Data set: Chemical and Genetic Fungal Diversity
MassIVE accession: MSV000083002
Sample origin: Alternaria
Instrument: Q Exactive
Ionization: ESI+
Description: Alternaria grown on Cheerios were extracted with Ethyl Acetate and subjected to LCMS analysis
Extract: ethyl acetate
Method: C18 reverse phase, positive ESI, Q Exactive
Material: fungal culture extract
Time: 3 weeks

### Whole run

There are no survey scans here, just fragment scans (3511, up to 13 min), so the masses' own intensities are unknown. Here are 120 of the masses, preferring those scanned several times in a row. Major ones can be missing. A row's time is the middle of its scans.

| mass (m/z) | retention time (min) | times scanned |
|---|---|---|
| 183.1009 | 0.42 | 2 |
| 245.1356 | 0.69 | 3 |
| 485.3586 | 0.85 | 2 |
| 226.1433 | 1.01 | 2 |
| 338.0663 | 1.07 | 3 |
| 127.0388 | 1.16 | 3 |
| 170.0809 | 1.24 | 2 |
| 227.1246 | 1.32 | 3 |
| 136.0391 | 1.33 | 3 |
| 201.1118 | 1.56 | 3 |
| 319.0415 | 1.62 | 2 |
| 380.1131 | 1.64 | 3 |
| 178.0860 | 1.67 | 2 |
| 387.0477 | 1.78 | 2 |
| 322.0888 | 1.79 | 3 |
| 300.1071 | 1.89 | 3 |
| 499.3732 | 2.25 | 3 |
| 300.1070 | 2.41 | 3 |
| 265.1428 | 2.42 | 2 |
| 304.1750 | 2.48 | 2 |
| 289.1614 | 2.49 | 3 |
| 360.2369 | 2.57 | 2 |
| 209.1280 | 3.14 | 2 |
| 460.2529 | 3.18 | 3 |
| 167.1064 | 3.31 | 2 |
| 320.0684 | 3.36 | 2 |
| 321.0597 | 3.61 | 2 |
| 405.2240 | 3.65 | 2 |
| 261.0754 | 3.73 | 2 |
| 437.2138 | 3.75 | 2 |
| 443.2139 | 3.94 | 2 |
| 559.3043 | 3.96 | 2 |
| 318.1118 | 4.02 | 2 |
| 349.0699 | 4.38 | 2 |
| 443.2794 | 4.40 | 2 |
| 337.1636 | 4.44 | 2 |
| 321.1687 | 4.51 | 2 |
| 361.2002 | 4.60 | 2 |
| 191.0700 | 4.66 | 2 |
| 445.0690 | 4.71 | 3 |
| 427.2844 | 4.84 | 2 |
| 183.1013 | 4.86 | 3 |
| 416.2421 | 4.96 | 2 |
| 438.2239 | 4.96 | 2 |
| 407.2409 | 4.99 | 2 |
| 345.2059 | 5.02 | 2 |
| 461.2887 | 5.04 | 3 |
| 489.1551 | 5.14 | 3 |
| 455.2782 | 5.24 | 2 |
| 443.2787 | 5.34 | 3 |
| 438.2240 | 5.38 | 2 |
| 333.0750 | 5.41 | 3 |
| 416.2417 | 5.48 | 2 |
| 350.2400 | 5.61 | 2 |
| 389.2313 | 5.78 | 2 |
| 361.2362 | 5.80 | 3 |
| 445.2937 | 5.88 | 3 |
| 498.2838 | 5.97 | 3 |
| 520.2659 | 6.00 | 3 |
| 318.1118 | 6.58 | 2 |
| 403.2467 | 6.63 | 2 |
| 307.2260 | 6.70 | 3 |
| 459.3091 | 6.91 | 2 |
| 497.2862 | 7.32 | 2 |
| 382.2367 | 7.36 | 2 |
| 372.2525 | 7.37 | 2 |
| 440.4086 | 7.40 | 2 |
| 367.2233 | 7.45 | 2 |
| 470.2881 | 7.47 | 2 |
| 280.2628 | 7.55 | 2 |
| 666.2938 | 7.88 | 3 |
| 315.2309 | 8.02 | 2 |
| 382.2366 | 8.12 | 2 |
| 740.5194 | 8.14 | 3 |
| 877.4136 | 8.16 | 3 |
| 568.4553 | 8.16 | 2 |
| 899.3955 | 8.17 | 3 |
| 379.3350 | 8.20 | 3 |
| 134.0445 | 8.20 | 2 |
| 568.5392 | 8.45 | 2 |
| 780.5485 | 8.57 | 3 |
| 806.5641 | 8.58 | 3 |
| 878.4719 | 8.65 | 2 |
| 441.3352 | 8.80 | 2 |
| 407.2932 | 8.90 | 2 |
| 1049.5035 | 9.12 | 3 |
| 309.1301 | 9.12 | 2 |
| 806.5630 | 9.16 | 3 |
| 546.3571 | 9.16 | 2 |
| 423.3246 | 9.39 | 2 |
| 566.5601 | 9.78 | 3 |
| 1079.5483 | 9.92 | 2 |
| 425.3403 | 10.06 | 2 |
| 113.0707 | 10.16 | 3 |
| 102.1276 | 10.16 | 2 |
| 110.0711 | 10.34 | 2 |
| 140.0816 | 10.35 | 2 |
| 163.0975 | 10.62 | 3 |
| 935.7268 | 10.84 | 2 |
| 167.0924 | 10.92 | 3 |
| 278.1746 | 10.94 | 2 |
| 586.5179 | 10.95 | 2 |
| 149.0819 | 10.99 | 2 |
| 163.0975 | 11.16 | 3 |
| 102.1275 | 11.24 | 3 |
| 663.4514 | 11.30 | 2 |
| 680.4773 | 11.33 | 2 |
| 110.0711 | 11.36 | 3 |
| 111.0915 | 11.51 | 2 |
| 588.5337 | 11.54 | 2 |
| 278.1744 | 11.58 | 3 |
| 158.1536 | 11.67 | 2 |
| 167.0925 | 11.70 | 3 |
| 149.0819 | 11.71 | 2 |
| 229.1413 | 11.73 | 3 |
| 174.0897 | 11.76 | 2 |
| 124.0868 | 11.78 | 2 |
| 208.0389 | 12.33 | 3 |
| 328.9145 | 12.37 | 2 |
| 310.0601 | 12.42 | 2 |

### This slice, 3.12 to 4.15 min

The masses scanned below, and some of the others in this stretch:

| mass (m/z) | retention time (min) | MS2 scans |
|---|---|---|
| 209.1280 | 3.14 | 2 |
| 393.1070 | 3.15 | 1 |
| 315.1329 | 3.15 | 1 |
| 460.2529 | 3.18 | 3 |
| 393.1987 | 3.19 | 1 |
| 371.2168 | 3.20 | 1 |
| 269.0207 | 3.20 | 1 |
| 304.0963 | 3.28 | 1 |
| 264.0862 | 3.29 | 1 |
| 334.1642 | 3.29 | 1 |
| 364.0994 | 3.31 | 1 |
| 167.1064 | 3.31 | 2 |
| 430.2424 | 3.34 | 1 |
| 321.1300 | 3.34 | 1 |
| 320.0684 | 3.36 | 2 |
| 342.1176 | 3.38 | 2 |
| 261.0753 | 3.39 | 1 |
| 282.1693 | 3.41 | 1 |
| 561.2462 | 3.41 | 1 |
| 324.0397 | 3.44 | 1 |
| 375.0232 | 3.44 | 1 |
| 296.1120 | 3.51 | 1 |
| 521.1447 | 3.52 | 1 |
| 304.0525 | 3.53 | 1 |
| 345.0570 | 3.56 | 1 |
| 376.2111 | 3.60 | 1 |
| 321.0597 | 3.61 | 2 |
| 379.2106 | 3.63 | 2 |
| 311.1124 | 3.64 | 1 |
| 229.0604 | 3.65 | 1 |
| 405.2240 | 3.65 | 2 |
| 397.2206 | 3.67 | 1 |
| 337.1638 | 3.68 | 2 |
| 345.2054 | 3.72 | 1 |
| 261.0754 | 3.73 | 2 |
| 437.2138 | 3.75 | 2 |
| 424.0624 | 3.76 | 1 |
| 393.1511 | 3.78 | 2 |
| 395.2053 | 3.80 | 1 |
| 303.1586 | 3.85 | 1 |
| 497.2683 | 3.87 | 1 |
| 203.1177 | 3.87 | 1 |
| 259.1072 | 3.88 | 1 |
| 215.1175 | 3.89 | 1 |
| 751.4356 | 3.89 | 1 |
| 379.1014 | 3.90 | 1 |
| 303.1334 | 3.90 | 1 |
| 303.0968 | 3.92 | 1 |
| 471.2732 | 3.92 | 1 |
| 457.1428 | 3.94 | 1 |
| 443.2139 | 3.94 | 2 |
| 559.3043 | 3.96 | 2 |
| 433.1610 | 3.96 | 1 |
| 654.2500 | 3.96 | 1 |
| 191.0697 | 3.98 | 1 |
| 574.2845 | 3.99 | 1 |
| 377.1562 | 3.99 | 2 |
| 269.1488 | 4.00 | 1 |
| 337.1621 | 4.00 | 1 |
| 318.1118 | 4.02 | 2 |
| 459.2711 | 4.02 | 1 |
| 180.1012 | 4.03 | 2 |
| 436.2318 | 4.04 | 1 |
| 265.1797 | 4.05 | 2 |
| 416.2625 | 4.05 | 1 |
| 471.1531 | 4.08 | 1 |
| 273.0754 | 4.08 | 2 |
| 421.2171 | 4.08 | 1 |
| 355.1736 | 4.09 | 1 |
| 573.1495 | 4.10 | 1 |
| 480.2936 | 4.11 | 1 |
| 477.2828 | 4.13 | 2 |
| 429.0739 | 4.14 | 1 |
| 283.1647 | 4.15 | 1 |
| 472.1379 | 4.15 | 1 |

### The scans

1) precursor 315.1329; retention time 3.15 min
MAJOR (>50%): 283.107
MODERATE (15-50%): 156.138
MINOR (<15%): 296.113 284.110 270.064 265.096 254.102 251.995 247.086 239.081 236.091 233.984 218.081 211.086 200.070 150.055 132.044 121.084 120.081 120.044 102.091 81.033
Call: Tentative composition C17H19N2O4+.
Assigned peaks:
283.107 C16H15N2O3+ loss of CH4O
247.086 C16H11N2O+
239.081 C14H11N2O2+ loss of C3H8O2
236.091 C12H14NO4+ loss of C5H5N
218.081 C12H12NO3+ loss of C5H7NO
211.086 C13H11N2O+ loss of C4H8O3
200.070 C12H10NO2+ loss of C5H9NO2
150.055 C8H8NO2+ loss of C9H11NO2
132.044 C8H6NO+ loss of C9H13NO3
120.081 C8H10N+ loss of C9H9NO4
120.044 C7H6NO+ loss of C10H13NO3
81.033 C5H5O+

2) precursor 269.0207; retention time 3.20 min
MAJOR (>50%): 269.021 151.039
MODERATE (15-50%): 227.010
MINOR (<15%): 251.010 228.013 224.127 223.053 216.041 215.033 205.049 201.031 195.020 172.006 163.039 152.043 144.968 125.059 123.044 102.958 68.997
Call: C12H10ClO5+; most likely C12H9ClO5 as [M+H]+. No structure assigned.
Assigned peaks:
269.021 precursor
251.010 C12H8ClO4+ loss of H2O
227.010 C10H8ClO4+ loss of C2H2O
215.033 C12H7O4+
205.049 C11H9O4+ loss of CHClO
195.020 C10H8ClO2+ loss of C2H2O3
151.039 C8H7O3+ loss of C4H3ClO2
144.968 C5H2ClO3+ loss of C7H8O2
123.044 C7H7O2+ loss of C5H3ClO3
102.958 C3ClO2+ loss of C9H10O3
68.997 C3HO2+

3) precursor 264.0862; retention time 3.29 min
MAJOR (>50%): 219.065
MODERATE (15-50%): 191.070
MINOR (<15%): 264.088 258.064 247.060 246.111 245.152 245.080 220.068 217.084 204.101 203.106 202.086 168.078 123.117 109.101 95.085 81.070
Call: Tentative composition C13H14NO5+.
Assigned peaks:
264.088 precursor
247.060 C13H11O5+ loss of NH3
219.065 C12H11O4+ loss of CH3NO
191.070 C11H11O3+ loss of C2H3NO2
81.070 C6H9+ loss of C7H5NO5

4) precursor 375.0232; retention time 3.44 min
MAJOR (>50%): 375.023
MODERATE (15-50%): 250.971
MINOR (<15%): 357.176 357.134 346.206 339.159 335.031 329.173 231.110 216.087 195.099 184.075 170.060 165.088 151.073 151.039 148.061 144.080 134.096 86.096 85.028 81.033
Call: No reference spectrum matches. No formula scored well. By mass alone: 148.061 C6H6N5+, 144.080 C10H10N+, 134.096 C9H12N+, 86.096 C5H12N+, 85.028 C4H5O2+, 81.033 C5H5O+.

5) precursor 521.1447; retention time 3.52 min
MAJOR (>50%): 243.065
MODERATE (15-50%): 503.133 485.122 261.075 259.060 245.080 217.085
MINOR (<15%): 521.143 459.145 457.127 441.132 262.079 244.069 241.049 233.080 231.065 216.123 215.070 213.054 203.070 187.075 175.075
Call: Tentative composition C28H25O10+.
Assigned peaks:
521.143 precursor
503.133 C28H23O9+ loss of H2O
485.122 C28H21O8+ loss of 2 H2O
457.127 C27H21O7+ loss of CH2O2 + H2O
261.075 C14H13O5+
259.060 C14H11O5+
245.080 C14H13O4+
243.065 C14H11O4+
233.080 C13H13O4+
231.065 C13H11O4+
217.085 C13H13O3+
215.070 C13H11O3+
203.070 C12H11O3+
187.075 C12H11O2+

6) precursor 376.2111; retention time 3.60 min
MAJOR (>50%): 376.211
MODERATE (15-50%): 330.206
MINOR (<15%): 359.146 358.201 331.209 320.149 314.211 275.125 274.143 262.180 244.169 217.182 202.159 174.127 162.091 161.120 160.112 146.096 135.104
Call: Tentative composition C21H30NO5+.
Ranked candidates for C21H29NO5 [M+H]+:
CCC1C2C(CCCN3C(C4CCC(=O)O4)CCC23)OC12C=C(C)C(=O)O2: 20%
not listed: 80%
Assigned peaks:
376.211 precursor
358.201 C21H28NO4+ loss of H2O
330.206 C20H28NO3+ loss of CH2O2
320.149 C17H22NO5+ loss of C4H8
314.211 C20H28NO2+ loss of CH2O3
274.143 C16H20NO3+ loss of C5H10O2
244.169 C16H22NO+ loss of C5H8O4
202.159 C14H20N+ loss of C7H10O5
174.127 C12H16N+
162.091 C10H12NO+
161.120 C11H15N+•
160.112 C11H14N+
146.096 C10H12N+

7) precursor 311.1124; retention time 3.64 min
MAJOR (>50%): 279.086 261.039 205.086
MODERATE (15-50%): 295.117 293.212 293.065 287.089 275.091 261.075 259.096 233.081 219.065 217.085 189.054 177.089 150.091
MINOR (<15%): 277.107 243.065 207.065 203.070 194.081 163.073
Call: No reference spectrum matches. No formula scored well. Mass differences fit CH4O to 279.086, 2 H2O to 275.091. By mass alone: 150.091 C9H12NO+.

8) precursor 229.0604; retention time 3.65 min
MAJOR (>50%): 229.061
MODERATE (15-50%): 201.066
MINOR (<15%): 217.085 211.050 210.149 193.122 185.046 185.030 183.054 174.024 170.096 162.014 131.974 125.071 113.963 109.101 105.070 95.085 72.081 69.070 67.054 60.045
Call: Tentative composition C12H9N2O3+. This spectrum alone may not be enough to confirm it.
Ranked candidates for C12H8N2O3 [M+H]+:
1-hydroxy-9H-pyrido[3,4-b]indole-3-carboxylic acid, O=C(O)c1cc2c([nH]c3ccccc32)c(O)n1: 11%
not listed: 89%
Assigned peaks:
229.061 precursor
211.050 C12H7N2O2+ loss of H2O
201.066 C11H9N2O2+ loss of CO
183.054 C11H7N2O+ loss of CH2O2

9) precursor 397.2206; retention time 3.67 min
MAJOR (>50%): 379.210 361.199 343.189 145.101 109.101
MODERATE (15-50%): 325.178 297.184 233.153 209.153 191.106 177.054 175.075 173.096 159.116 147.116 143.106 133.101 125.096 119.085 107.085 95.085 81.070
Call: The ion is C21H33O7+.
Assigned peaks:
379.210 C21H31O6+ loss of H2O
361.199 C21H29O5+ loss of 2 H2O
343.189 C21H27O4+ loss of 3 H2O
325.178 C21H25O3+
297.184 C20H25O2+
233.153 C15H21O2+ loss of C6H12O5
209.153 C13H21O2+ loss of C8H12O5
191.106 C12H15O2+
177.054 C10H9O3+
175.075 C11H11O2+
173.096 C12H13O+
159.116 C12H15+
147.116 C11H15+
145.101 C11H13+
143.106 C8H15O2+
133.101 C10H13+
125.096 C8H13O+
119.085 C9H11+
109.101 C8H13+
107.085 C8H11+
95.085 C7H11+
81.070 C6H9+

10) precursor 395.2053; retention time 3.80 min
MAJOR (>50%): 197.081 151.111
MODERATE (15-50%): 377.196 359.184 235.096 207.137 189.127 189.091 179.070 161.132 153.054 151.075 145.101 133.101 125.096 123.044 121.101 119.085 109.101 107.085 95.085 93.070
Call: C21H31O7+; most likely C21H30O7 as [M+H]+. No structure assigned.
Assigned peaks:
377.196 C21H29O6+ loss of H2O
359.184 C21H27O5+ loss of 2 H2O
235.096 C13H15O4+ loss of C8H16O3
207.137 C13H19O2+ loss of C8H12O5
197.081 C10H13O4+ loss of C11H18O3
189.127 C13H17O+
189.091 C12H13O2+
179.070 C10H11O3+
161.132 C12H17+
153.054 C8H9O3+
151.111 C10H15O+
151.075 C9H11O2+
145.101 C11H13+
133.101 C10H13+
125.096 C8H13O+
123.044 C7H7O2+
121.101 C9H13+
119.085 C9H11+
109.101 C8H13+
107.085 C8H11+
95.085 C7H11+
93.070 C7H9+

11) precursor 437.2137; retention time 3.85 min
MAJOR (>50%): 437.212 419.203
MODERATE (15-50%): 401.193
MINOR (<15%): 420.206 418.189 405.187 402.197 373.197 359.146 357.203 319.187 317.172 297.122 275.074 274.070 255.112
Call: C21H34NaO8+; most likely C21H34O8 as [M+Na]+. No structure assigned.
Assigned peaks:
437.212 precursor
419.203 C21H32NaO7+ loss of H2O
405.187 C20H30NaO7+ loss of CH4O
357.203 C20H30NaO4+ loss of CH4O4
319.187 C17H28NaO4+ loss of C4H6O4
317.172 C17H26NaO4+ loss of C4H8O4
275.074 C9H16NaO8+ loss of C12H18

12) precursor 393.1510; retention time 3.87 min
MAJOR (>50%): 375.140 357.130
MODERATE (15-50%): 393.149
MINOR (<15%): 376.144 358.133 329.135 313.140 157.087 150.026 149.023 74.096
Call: C18H26NaO8+; most likely C18H26O8 as [M+Na]+. No structure assigned.
Ranked candidates for C18H26O8 [M+Na]+:
O=C(O)C1CCC(CCC2CCC(C(=O)O)C(C(=O)O)C2)CC1C(=O)O: 7%
O=C(O)CCC1(CCC(=O)O)C=CCCC1(CCC(=O)O)CCC(=O)O (in silico): 5%
C=CCCCCCCCCC1CC2(OC(=O)C(O)C2(O)C(=O)O)C(=O)O1: 4%
CC(C1CCCC(C(=O)O)C1C(=O)O)C1CCCC(C(=O)O)C1C(=O)O: 4%
not listed: 80%
Assigned peaks:
393.149 precursor
375.140 C18H24NaO7+ loss of H2O
329.135 C17H22NaO5+ loss of CH2O2 + H2O
313.140 C17H22NaO4+ loss of CH4O4
157.087 C8H13O3+
149.023 C8H5O3+

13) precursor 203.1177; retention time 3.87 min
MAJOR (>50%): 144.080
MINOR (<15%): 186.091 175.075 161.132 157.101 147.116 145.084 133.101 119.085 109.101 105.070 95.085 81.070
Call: C12H15N2O+; most likely C12H14N2O as [M+H]+. No structure assigned. Likely class: Indoles and derivatives.
Ranked candidates for C12H14N2O [M+H]+:
N-Acetyltryptamine, CC(=O)NCCc1c[nH]c2ccccc12: 19%
not listed: 81%
Assigned peaks:
147.116 C11H15+ loss of CN2O
144.080 C10H10N+ loss of C2H5NO
133.101 C10H13+ loss of C2H2N2O
119.085 C9H11+ loss of C3H4N2O
109.101 C8H13+ loss of C4H2N2O
105.070 C8H9+ loss of C4H6N2O
95.085 C7H11+ loss of C5H4N2O

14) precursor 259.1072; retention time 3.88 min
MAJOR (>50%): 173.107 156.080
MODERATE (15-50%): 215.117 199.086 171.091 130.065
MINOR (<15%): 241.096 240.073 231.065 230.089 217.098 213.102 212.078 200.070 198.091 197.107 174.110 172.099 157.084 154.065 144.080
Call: C14H15N2O3+; most likely C14H14N2O3 as [M+H]+. No structure assigned.
Assigned peaks:
215.117 C13H15N2O+ loss of CO2
213.102 C13H13N2O+ loss of CH2O2
200.070 C12H10NO2+ loss of C2H5NO
199.086 C12H11N2O+ loss of C2H4O2
198.091 C13H12NO+ loss of CH3NO2
173.107 C11H13N2+ loss of C3H2O3
171.091 C11H11N2+ loss of C3H4O3
156.080 C11H10N+ loss of C3H5NO3
154.065 C11H8N+ loss of C3H7NO3
144.080 C10H10N+ loss of C4H5NO3
130.065 C9H8N+ loss of C5H7NO3

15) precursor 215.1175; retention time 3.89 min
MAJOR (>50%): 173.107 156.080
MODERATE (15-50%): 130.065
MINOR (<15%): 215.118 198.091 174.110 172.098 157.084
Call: The ion is C13H15N2O+.
Assigned peaks:
215.118 precursor
198.091 C13H12NO+ loss of NH3
173.107 C11H13N2+ loss of C2H2O
156.080 C11H10N+ loss of C2H5NO
130.065 C9H8N+ loss of C4H7NO

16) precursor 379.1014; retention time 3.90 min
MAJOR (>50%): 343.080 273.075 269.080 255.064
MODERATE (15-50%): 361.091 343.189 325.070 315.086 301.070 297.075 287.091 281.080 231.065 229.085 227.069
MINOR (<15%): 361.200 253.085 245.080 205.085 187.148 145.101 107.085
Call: C18H19O9+; most likely C18H18O9 as [M+H]+. No structure assigned.
Ranked candidates for C18H18O9 [M+H]+:
Alternatain C, COc1cc(O)c2c(c1)C1=CC3OC(O)(C(=O)O)CC3(O)CC1(C)OC2=O: 38%
not listed: 62%
Assigned peaks:
361.091 C18H17O8+ loss of H2O
343.080 C18H15O7+ loss of 2 H2O
325.070 C18H13O6+ loss of 3 H2O
315.086 C17H15O6+ loss of CH2O2 + H2O
301.070 C16H13O6+ loss of C2H6O3
297.075 C17H13O5+
287.091 C16H15O5+ loss of C2H4O4
281.080 C17H13O4+
273.075 C15H13O5+ loss of C3H6O4
269.080 C16H13O4+ loss of C2H6O5
255.064 C15H11O4+ loss of C3H8O5
253.085 C16H13O3+ loss of C2H6O6
245.080 C14H13O4+ loss of C4H6O5
231.065 C13H11O4+ loss of C5H8O5
229.085 C14H13O3+ loss of C4H6O6
227.069 C14H11O3+ loss of C4H8O6
205.085 C12H13O3+ loss of C6H6O6
145.101 C11H13+
107.085 C8H11+

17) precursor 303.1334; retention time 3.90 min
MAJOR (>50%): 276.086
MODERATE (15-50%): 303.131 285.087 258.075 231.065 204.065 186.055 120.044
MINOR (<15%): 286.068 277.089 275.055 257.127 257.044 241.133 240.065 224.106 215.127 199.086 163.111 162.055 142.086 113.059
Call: C16H19N2O4+; most likely C16H18N2O4 as [M+H]+. No structure assigned.
Assigned peaks:
303.131 precursor
258.075 C14H12NO4+ loss of C2H7N
257.127 C15H17N2O2+ loss of CH2O2
241.133 C15H17N2O+ loss of CH2O3
240.065 C14H10NO3+
231.065 C13H11O4+ loss of C3H8N2
224.106 C15H14NO+ loss of CH5NO3
204.065 C11H10NO3+ loss of C5H9NO
186.055 C11H8NO2+ loss of C5H11NO2
163.111 C11H15O+ loss of C5H4N2O3
162.055 C9H8NO2+ loss of C7H11NO2
142.086 C7H12NO2+ loss of C9H7NO2
120.044 C7H6NO+ loss of C9H13NO3
113.059 C6H9O2+ loss of C10H10N2O2

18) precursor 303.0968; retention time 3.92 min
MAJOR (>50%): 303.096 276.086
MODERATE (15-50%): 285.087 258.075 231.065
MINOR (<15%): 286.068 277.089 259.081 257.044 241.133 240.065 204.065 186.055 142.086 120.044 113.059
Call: Tentative composition C15H15N2O5+.
Assigned peaks:
303.096 precursor
285.087 C15H13N2O4+ loss of H2O
276.086 C14H14NO5+ loss of HCN
258.075 C14H12NO4+ loss of CH3NO
257.044 C14H9O5+ loss of CH6N2
240.065 C14H10NO3+ loss of CH5NO2
231.065 C13H11O4+ loss of C2H4N2O
204.065 C11H10NO3+ loss of C4H5NO2
186.055 C11H8NO2+ loss of C4H7NO3
120.044 C7H6NO+ loss of C8H9NO4
113.059 C6H9O2+ loss of C9H6N2O3

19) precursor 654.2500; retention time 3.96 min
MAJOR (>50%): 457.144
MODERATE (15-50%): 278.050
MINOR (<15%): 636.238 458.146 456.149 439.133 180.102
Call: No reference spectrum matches. Formula candidates: C30H44N3O9S2+ 0.24.

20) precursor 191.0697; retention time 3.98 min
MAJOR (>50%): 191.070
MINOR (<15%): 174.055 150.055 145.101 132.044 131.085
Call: Tentative composition C11H11O3+. A better scan would help confirm this.

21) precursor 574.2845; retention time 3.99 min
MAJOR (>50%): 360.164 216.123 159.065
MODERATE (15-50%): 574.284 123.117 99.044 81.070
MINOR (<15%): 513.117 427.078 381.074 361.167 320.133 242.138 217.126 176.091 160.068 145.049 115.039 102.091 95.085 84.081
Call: Tentative composition C27H44NO12+.
Assigned peaks:
574.284 precursor
360.164 C16H26NO8+
242.138 C12H20NO4+
216.123 C10H18NO4+
176.091 C7H14NO4+
159.065 C7H11O4+
145.049 C6H9O4+
123.117 C9H15+
115.039 C5H7O3+
102.091 C5H12NO+
99.044 C5H7O2+
84.081 C5H10N+
81.070 C6H9+

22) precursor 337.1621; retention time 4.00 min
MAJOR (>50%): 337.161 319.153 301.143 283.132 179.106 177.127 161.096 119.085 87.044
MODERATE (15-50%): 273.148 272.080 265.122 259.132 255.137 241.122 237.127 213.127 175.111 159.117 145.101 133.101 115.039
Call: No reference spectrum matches. No formula scored well. By mass alone: 159.117 C12H15+, 145.101 C11H13+, 133.101 C10H13+, 119.085 C9H11+, 115.039 C5H7O3+, 87.044 C4H7O2+.

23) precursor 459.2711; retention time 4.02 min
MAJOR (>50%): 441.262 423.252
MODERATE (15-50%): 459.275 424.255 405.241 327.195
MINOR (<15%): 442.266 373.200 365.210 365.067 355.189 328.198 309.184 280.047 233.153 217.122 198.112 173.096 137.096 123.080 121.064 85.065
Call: C27H39O6+; most likely C27H38O6 as [M+H]+. No structure assigned. Likely class: Steroids and steroid derivatives.
Assigned peaks:
459.275 precursor
441.262 C27H37O5+ loss of H2O
423.252 C27H35O4+ loss of 2 H2O
405.241 C27H33O3+ loss of 3 H2O
373.200 C22H29O5+ loss of C5H10O
365.210 C24H29O3+
355.189 C22H27O4+ loss of C5H12O2
327.195 C21H27O3+ loss of C6H12O3
309.184 C21H25O2+ loss of C6H14O4
233.153 C15H21O2+
217.122 C14H17O2+
173.096 C12H13O+
137.096 C9H13O+
123.080 C8H11O+
121.064 C8H9O+
85.065 C5H9O+

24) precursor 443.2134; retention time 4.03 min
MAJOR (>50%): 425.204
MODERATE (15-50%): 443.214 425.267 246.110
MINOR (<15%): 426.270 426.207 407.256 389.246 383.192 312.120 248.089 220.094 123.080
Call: C22H32N2NaO6+; most likely C22H32N2O6 as [M+Na]+. No structure assigned.
Assigned peaks:
443.214 precursor
425.204 C22H30N2NaO5+ loss of H2O
248.089 C11H15NNaO4+ loss of C11H17NO2
246.110 C12H17NNaO3+ loss of C10H15NO3
220.094 C10H15NNaO3+
123.080 C8H11O+

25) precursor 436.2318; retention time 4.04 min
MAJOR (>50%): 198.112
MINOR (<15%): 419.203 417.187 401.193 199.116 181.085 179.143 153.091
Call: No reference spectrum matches. Formula candidates: C23H34NO7+ 0.71. Top candidate: [M+NH4]+ of C23H30O7. Assuming C23H34NO7+: fragments: 198.112 C10H16NO3+, 153.091 C9H13O2+.

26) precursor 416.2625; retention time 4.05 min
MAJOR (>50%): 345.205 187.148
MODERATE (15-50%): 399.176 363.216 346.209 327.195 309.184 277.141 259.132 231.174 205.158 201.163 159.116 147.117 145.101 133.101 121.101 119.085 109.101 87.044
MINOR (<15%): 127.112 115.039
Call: C21H38NO7+; most likely C21H34O7 as [M+NH4]+. No structure assigned.
Assigned peaks:
363.216 C21H31O5+ loss of 2 H2O + NH3
345.205 C21H29O4+
327.195 C21H27O3+
205.158 C14H21O+
201.163 C15H21+
187.148 C14H19+
159.116 C12H15+
147.117 C11H15+
145.101 C11H13+
133.101 C10H13+
127.112 C8H15O+
121.101 C9H13+
119.085 C9H11+
115.039 C5H7O3+
109.101 C8H13+
87.044 C4H7O2+

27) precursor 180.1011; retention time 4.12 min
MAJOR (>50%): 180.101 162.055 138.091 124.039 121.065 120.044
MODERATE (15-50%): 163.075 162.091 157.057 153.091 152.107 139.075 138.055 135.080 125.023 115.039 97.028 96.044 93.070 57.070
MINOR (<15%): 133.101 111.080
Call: Tentative composition C10H14NO2+.
Assigned peaks:
180.101 precursor
163.075 C10H11O2+ loss of NH3
162.091 C10H12NO+ loss of H2O
153.091 C9H13O2+ loss of HCN
152.107 C9H14NO+ loss of CO
139.075 C8H11O2+ loss of C2H3N
138.091 C8H12NO+ loss of C2H2O
138.055 C7H8NO2+ loss of C3H6
135.080 C9H11O+ loss of CH3NO
124.039 C6H6NO2+ loss of C4H8
121.065 C8H9O+ loss of C2H5NO
120.044 C7H6NO+ loss of C3H8O
111.080 C7H11O+ loss of C3H3NO
97.028 C5H5O2+ loss of C5H9N
96.044 C5H6NO+ loss of C5H8O
93.070 C7H9+ loss of C3H5NO2
57.070 C4H9+ loss of C6H5NO2

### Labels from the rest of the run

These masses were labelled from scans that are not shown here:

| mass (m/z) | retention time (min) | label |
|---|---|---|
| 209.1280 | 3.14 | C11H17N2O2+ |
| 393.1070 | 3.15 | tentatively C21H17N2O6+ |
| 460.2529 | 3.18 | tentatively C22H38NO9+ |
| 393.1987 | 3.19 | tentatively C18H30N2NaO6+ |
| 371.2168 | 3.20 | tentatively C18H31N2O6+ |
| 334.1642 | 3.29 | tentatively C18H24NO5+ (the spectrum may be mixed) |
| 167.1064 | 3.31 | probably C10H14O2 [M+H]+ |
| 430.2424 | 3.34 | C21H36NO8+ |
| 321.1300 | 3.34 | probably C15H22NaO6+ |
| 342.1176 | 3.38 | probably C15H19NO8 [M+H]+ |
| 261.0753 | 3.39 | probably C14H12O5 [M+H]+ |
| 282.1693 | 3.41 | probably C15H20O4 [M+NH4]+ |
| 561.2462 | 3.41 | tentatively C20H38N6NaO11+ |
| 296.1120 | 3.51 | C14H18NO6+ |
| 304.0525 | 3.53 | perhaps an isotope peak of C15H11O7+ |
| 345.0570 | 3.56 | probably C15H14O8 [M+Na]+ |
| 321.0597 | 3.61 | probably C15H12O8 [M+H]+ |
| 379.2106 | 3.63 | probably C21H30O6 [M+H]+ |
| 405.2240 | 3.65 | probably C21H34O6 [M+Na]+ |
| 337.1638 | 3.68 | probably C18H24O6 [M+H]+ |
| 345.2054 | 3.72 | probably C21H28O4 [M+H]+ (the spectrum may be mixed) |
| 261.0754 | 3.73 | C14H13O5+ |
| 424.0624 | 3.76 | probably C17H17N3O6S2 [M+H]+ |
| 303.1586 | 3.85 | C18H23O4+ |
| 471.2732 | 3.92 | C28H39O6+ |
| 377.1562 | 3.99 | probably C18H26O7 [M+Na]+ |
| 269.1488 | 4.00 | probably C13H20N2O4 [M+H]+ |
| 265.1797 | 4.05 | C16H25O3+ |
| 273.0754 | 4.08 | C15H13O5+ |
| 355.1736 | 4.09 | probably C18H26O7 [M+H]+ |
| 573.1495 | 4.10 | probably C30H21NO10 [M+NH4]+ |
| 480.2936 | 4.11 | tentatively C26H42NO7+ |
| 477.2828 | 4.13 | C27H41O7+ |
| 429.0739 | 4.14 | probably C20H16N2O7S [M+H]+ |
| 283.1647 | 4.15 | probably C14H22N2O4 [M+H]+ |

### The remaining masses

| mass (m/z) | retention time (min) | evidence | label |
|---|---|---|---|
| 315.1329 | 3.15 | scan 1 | tentatively C17H19N2O4+ |
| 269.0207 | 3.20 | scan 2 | probably C12H9ClO5 [M+H]+ |
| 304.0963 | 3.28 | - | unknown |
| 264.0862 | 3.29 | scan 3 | tentatively C13H14NO5+ |
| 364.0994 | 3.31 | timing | probably [M+Na]+ of the molecule that gives 342.1176 (C15H19NO8) |
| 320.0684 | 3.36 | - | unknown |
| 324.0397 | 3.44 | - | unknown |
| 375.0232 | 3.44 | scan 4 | unknown |
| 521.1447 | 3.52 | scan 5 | tentatively C28H25O10+ |
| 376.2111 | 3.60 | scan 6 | tentatively C21H30NO5+ |
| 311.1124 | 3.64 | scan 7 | unknown |
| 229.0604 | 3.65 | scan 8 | tentatively C12H9N2O3+ |
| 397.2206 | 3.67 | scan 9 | C21H33O7+ |
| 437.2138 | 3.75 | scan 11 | probably C21H34O8 [M+Na]+ |
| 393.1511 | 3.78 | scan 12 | probably C18H26O8 [M+Na]+ |
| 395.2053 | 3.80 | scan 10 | probably C21H30O7 [M+H]+ |
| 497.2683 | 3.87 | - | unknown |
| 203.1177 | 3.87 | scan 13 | probably C12H14N2O [M+H]+ |
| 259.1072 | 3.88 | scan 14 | probably C14H14N2O3 [M+H]+ |
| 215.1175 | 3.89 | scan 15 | C13H15N2O+ |
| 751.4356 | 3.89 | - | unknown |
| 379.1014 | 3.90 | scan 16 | probably C18H18O9 [M+H]+ |
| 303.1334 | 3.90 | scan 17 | probably C16H18N2O4 [M+H]+ |
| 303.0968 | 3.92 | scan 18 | tentatively C15H15N2O5+ |
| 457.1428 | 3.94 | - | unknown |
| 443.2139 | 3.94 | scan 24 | probably C22H32N2O6 [M+Na]+ |
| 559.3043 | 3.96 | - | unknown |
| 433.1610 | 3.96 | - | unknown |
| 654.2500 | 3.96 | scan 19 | unknown |
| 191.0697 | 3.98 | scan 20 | tentatively C11H11O3+ |
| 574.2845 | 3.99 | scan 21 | tentatively C27H44NO12+ |
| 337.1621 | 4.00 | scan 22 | unknown |
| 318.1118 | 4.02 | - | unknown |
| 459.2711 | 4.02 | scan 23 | probably C27H38O6 [M+H]+ |
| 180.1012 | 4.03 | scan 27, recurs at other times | tentatively C10H14NO2+ (perhaps background, or a peak's tail) |
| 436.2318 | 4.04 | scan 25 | unknown |
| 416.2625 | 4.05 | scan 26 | probably C21H34O7 [M+NH4]+ |
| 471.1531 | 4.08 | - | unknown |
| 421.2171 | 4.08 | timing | probably [M+Na]+ of the molecule that gives 416.2625 (C21H34O7) |
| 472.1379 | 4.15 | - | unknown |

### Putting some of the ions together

- At 3.38 min, 2 masses probably come from one molecule, C15H19NO8: 342.1176 [M+H]+ and 364.0994 [M+Na]+.
- At 4.05 min, 2 masses probably come from one molecule, C21H34O7: 416.2625 [M+NH4]+ and 421.2171 [M+Na]+.